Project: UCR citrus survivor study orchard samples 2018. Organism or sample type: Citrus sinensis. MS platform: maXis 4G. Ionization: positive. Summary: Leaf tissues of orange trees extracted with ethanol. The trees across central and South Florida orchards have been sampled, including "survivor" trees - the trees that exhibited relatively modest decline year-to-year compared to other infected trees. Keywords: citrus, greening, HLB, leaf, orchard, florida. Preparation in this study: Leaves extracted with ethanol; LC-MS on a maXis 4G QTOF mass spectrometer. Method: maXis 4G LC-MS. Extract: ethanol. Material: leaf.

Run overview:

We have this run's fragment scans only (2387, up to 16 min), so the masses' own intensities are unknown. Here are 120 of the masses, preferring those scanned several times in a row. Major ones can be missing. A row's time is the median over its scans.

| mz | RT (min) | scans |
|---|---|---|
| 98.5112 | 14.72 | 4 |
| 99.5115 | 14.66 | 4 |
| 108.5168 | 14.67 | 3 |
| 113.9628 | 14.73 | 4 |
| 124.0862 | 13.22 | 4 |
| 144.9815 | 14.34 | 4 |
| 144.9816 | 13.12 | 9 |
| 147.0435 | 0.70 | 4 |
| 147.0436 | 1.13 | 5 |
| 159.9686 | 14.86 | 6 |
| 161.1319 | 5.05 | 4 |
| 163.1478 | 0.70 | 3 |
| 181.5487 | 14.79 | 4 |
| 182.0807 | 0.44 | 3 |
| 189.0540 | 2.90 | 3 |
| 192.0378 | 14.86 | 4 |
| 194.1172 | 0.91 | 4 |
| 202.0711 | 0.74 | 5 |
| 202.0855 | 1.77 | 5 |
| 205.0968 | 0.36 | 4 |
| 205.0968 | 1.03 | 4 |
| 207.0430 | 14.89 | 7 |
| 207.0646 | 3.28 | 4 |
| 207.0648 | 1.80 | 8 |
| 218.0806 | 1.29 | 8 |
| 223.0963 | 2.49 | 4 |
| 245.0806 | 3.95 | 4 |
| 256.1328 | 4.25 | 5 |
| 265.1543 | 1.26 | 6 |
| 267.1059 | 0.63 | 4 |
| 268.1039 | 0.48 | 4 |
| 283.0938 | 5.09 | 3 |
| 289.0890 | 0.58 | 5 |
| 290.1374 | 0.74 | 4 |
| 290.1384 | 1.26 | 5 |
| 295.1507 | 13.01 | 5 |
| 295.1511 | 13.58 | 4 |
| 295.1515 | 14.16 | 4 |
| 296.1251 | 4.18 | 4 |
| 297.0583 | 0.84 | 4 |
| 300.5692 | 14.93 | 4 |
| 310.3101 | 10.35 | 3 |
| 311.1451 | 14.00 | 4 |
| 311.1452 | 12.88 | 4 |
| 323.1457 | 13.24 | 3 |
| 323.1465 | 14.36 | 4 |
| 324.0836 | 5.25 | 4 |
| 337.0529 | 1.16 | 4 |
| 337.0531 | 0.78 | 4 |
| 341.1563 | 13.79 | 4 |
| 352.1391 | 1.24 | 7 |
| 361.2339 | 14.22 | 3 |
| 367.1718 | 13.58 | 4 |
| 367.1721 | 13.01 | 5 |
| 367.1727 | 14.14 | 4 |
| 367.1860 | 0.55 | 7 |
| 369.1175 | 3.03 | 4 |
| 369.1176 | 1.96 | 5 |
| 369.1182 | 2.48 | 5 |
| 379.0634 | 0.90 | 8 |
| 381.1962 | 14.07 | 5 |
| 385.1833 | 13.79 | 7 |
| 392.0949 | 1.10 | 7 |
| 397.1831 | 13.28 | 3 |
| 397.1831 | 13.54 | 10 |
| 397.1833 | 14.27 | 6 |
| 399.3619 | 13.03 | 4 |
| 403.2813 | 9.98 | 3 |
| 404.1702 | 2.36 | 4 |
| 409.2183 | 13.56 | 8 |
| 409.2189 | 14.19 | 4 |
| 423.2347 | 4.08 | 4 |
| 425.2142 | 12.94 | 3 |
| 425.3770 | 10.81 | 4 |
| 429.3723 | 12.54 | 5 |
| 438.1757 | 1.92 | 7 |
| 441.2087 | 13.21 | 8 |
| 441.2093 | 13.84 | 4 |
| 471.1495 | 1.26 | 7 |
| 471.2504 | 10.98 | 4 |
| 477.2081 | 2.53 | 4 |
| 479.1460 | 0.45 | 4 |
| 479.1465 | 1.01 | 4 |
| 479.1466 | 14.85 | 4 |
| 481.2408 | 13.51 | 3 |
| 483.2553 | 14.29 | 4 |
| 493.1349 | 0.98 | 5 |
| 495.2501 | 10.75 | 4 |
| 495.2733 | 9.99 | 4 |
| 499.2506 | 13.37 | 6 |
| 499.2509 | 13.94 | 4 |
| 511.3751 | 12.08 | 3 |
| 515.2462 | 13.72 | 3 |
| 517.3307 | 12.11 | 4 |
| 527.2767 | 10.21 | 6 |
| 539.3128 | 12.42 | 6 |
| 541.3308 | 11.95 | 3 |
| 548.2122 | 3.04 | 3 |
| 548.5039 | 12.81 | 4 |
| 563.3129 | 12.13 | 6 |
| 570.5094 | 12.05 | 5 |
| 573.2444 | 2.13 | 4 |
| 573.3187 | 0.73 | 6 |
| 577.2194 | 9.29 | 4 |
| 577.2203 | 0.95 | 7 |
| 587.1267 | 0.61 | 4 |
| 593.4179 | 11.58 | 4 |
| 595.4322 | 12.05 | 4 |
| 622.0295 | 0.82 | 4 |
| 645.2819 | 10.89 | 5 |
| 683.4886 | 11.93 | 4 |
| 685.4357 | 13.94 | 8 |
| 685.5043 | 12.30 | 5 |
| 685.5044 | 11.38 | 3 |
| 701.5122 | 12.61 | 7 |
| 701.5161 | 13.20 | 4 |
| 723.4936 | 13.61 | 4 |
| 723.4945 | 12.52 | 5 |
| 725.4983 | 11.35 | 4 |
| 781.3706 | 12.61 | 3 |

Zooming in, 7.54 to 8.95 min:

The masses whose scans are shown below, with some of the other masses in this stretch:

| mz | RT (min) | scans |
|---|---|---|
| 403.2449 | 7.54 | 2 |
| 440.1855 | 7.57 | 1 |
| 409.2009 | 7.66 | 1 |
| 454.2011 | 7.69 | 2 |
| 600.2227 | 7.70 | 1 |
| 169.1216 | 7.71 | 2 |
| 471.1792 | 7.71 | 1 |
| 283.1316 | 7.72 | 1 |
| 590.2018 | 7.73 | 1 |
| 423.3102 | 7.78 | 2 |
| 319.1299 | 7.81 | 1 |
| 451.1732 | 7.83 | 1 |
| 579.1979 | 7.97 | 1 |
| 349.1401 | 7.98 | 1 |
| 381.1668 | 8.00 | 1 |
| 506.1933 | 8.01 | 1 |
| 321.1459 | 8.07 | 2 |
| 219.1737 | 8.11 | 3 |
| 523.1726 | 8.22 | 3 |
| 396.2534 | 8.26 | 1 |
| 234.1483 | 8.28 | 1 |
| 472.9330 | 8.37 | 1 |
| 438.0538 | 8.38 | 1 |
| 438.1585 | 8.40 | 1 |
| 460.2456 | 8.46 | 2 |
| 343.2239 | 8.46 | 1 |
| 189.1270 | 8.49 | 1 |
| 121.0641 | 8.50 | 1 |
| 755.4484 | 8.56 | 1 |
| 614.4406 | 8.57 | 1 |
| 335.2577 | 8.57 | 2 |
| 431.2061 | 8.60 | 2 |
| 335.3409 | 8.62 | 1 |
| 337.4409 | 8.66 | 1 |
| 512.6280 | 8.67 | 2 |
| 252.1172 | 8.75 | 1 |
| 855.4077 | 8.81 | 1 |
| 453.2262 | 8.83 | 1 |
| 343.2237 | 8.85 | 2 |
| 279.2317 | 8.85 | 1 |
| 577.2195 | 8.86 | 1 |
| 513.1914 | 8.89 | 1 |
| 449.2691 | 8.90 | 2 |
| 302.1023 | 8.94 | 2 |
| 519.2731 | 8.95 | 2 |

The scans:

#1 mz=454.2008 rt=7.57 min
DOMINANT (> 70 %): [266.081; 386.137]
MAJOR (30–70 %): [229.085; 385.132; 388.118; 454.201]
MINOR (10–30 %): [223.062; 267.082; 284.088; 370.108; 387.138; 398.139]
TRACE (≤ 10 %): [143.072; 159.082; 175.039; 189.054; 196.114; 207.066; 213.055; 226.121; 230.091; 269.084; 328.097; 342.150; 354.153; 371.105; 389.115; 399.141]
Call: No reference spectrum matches. No confident formula. Losses from the precursor: C5H8 to 386.137.

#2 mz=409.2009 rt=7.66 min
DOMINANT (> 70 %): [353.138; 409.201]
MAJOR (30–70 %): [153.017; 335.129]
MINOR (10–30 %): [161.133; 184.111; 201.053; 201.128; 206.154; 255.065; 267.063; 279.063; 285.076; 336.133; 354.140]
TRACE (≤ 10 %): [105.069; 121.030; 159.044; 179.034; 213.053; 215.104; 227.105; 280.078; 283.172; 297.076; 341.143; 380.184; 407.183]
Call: The ion is C25H29O5+.

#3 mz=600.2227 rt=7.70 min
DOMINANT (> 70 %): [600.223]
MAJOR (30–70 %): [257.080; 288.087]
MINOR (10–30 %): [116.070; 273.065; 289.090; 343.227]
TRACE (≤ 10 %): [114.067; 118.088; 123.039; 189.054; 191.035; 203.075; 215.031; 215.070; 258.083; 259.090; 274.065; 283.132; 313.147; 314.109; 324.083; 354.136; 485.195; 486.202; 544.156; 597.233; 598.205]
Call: Tentative composition C34H34NO9+.

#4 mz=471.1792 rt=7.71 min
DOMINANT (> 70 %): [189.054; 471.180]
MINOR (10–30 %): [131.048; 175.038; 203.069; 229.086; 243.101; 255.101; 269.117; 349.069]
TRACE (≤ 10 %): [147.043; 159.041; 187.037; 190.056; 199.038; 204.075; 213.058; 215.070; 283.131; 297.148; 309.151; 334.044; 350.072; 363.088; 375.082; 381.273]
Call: C29H27O6+; most likely C29H26O6 as [M+H]+. No structure assigned. Estimated probability 0.92. Class: Coumarins and derivatives.
Annotated peaks: 471.180 C29H27O6+ precursor; 349.069 C20H13O6+; 297.148 C19H21O3+; 283.131 C18H19O3+; 255.101 C16H15O3+; 243.101 C15H15O3+; 215.070 C13H11O3+; 203.069 C12H11O3+; 199.038 C12H7O3+; 189.054 C11H9O3+; 187.037 C11H7O3+; 175.038 C10H7O3+; 131.048 C9H7O+

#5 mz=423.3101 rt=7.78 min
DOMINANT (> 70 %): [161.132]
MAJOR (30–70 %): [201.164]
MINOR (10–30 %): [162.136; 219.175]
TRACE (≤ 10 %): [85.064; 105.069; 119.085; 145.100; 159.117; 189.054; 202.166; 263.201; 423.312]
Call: Tentative composition C25H43O5+. Estimated probability 0.68.
Annotated peaks: 423.312 C25H43O5+ precursor; 201.164 C15H21+; 161.132 C12H17+; 145.100 C11H13+; 119.085 C9H11+; 105.069 C8H9+

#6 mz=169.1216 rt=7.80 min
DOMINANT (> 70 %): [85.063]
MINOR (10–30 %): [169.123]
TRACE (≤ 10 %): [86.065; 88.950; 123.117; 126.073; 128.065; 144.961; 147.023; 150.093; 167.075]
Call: The ion is C10H17O2+. This scan alone may not settle the call. Estimated probability 0.97.
Annotated peaks: 169.123 C10H17O2+ precursor; 85.063 C5H9O+

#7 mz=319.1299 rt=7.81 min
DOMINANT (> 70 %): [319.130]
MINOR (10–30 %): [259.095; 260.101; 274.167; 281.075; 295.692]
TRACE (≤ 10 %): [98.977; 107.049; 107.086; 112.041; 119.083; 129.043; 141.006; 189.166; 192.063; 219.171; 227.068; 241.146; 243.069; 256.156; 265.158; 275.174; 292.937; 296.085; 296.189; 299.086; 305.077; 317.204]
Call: Tentative composition C19H20NaO3+. This ion alone may not settle the call.

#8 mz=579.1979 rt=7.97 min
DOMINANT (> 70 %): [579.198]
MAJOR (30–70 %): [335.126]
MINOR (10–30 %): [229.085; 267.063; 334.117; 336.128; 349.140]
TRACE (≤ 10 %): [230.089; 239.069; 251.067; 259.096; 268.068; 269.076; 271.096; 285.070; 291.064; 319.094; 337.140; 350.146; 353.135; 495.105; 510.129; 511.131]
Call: C33H32NaO8+; most likely C33H32O8 as [M+Na]+. No structure assigned. Estimated probability 0.95.
Annotated peaks: 579.198 C33H32NaO8+ precursor; 353.135 C19H22NaO5+; 335.126 C21H19O4+; 334.117 C19H19NaO4+•; 319.094 C20H15O4+; 269.076 C14H14NaO4+; 267.063 C16H11O4+; 259.096 C15H15O4+; 251.067 C14H12NaO3+; 229.085 C14H13O3+
Chance of each structure for C33H32O8 [M+Na]+: C=CC(C)(C)c1c2c(c(OC3c4c(ccc5ccc(=O)oc45)OC(C)(C)C3O)c3ccc(=O)oc13)C=CC(C)(C)O2 9%; C=CC(C)(C)c1c2c(cc3ccc(=O)oc13)C(OC1c3c(ccc4ccc(=O)oc34)OC(C)(C)C1O)=CC(C)(C)O2 3%; not listed 88%

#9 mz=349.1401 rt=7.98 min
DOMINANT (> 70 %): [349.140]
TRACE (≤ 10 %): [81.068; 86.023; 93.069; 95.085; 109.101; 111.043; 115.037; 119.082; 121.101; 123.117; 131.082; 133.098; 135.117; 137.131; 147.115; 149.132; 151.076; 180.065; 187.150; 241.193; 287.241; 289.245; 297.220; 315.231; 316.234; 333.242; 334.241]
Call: The ion is C20H22NaO4+. This ion alone may not settle the call.

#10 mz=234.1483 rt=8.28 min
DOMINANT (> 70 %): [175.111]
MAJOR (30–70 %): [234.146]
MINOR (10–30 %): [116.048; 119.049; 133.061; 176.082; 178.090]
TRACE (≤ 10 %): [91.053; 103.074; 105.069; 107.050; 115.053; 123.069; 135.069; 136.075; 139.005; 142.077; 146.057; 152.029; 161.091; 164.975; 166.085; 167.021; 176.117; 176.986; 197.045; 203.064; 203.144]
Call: The ion is C14H20NO2+. Estimated probability 0.99.
Annotated peaks: 234.146 C14H20NO2+ precursor; 176.082 C11H12O2+•; 175.111 C12H15O+; 166.085 C9H12NO2+; 136.075 C8H10NO+; 119.049 C8H7O+; 116.048 C8H6N+; 115.053 C9H7+; 105.069 C8H9+; 103.074 C5H11O2+; 91.053 C7H7+

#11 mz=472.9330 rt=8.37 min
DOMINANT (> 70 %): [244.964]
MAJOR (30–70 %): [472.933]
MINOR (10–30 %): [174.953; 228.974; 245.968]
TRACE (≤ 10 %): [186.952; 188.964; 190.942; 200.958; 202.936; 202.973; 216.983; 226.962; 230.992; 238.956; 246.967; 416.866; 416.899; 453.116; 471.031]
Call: Reads as inorganic or metal-containing ion. Estimated probability 0.65.

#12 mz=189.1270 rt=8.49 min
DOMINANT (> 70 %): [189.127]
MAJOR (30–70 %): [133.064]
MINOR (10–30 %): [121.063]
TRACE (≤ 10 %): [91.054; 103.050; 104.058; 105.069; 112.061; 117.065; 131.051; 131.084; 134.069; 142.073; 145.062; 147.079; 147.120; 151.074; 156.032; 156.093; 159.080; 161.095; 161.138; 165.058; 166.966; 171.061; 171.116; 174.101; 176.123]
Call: Tentative composition C13H17O+. This spectrum alone may not be enough to confirm it. Estimated probability 0.84.
Annotated peaks: 189.127 C13H17O+ precursor; 171.116 C13H15+; 161.095 C11H13O+; 147.079 C10H11O+; 133.064 C9H9O+; 121.063 C8H9O+; 105.069 C8H9+; 91.054 C7H7+

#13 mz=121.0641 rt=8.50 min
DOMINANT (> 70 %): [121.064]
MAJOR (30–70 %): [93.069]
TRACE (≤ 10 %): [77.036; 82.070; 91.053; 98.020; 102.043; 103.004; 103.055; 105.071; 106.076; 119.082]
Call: The ion is C8H9O+. Estimated probability 0.99.
Annotated peaks: 121.064 C8H9O+ precursor; 93.069 C7H9+; 91.053 C7H7+

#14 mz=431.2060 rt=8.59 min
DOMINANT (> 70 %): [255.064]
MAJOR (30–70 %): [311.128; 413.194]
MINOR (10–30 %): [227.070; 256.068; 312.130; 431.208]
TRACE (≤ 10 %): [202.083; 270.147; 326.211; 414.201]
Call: C24H31O7+; most likely C24H30O7 as [M+H]+. No structure assigned. Estimated probability 0.93.
Annotated peaks: 431.208 C24H31O7+ precursor; 413.194 C24H29O6+; 255.064 C15H11O4+; 227.070 C14H11O3+

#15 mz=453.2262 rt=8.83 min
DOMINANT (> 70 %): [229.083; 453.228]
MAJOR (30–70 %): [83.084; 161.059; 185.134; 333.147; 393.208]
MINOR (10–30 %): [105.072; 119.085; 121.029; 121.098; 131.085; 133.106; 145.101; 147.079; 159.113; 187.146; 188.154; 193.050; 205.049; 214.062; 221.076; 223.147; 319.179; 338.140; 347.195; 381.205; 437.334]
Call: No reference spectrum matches. No confident formula. Low-mass fragments fit 145.101 C11H13+, 131.085 C10H11+, 119.085 C9H11+.

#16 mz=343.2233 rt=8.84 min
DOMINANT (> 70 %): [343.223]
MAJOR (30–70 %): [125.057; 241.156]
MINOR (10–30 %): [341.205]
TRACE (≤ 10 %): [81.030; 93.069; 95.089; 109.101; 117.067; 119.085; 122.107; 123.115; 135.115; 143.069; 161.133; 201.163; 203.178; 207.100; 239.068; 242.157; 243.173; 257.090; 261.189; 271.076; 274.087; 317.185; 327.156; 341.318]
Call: Tentative composition C20H32NaO3+.

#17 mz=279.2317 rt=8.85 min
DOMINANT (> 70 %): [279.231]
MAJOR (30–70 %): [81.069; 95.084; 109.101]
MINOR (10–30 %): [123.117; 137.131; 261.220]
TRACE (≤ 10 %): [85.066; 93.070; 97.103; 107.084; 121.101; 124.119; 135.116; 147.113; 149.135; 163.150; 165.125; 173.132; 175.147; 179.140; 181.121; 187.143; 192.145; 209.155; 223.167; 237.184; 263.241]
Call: Likely the lipid FA 18:3 (C18H30O2, [M+H]+). Estimated probability 0.80.
Annotated peaks: 279.231 C18H31O2+ precursor; 261.220 C18H29O+; 237.184 C15H25O2+; 223.167 C14H23O2+; 181.121 C11H17O2+; 175.147 C13H19+; 137.131 C10H17+; 135.116 C10H15+; 123.117 C9H15+; 121.101 C9H13+; 109.101 C8H13+; 95.084 C7H11+; 93.070 C7H9+; 81.069 C6H9+

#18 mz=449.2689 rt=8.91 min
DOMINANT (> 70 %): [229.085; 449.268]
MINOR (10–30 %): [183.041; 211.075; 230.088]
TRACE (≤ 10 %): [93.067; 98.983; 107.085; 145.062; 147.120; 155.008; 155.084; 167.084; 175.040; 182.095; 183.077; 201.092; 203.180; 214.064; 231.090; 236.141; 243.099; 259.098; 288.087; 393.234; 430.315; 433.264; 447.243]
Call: Tentative composition C29H37O4+. This scan alone may not settle the call. Estimated probability 0.69.
Annotated peaks: 449.268 C29H37O4+ precursor; 229.085 C14H13O3+; 211.075 C14H11O2+; 155.084 C12H11+; 107.085 C8H11+

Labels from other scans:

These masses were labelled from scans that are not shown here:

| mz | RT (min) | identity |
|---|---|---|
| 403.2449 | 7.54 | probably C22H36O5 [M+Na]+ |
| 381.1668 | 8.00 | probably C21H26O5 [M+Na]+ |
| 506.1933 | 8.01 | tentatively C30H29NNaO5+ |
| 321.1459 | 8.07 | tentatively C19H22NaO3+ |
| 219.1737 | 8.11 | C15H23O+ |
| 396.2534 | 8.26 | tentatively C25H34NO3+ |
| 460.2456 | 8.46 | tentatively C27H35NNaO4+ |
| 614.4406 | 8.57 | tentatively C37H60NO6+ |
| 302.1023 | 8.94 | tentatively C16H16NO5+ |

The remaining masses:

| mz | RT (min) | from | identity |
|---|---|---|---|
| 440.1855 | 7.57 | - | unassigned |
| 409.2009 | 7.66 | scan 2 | probably C25H29O5+ |
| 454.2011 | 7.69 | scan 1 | unassigned |
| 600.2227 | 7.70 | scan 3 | tentatively C34H34NO9+ |
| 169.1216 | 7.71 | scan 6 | probably C10H17O2+ |
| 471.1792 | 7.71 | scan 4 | probably C29H26O6 [M+H]+ |
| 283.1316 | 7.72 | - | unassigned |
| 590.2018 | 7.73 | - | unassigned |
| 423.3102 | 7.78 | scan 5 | tentatively C25H43O5+ |
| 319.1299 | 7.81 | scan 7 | tentatively C19H20NaO3+ |
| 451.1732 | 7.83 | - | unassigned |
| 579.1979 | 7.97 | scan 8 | probably C33H32O8 [M+Na]+ |
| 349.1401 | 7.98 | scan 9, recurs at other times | probably C20H22NaO4+ (perhaps background, or a peak's tail) |
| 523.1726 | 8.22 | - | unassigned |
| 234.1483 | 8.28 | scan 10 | C14H20NO2+ |
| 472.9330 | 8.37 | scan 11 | probably an inorganic or metal-containing ion |
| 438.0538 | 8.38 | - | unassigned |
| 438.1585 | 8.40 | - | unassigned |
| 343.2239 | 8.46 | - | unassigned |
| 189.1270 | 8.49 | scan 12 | tentatively C13H17O+ |
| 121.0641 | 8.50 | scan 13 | C8H9O+ |
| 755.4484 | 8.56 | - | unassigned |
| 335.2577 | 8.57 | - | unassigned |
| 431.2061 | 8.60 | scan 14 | probably C24H30O7 [M+H]+ |
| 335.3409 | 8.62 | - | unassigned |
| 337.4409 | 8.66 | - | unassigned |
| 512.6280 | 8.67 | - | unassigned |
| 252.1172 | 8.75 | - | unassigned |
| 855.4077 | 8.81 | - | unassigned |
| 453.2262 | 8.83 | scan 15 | unassigned |
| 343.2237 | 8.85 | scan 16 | tentatively C20H32NaO3+ |
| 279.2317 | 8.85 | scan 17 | likely FA 18:3, C18H30O2 [M+H]+ |
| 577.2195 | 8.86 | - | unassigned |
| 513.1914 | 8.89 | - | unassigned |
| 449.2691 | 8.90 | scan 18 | tentatively C29H37O4+ |
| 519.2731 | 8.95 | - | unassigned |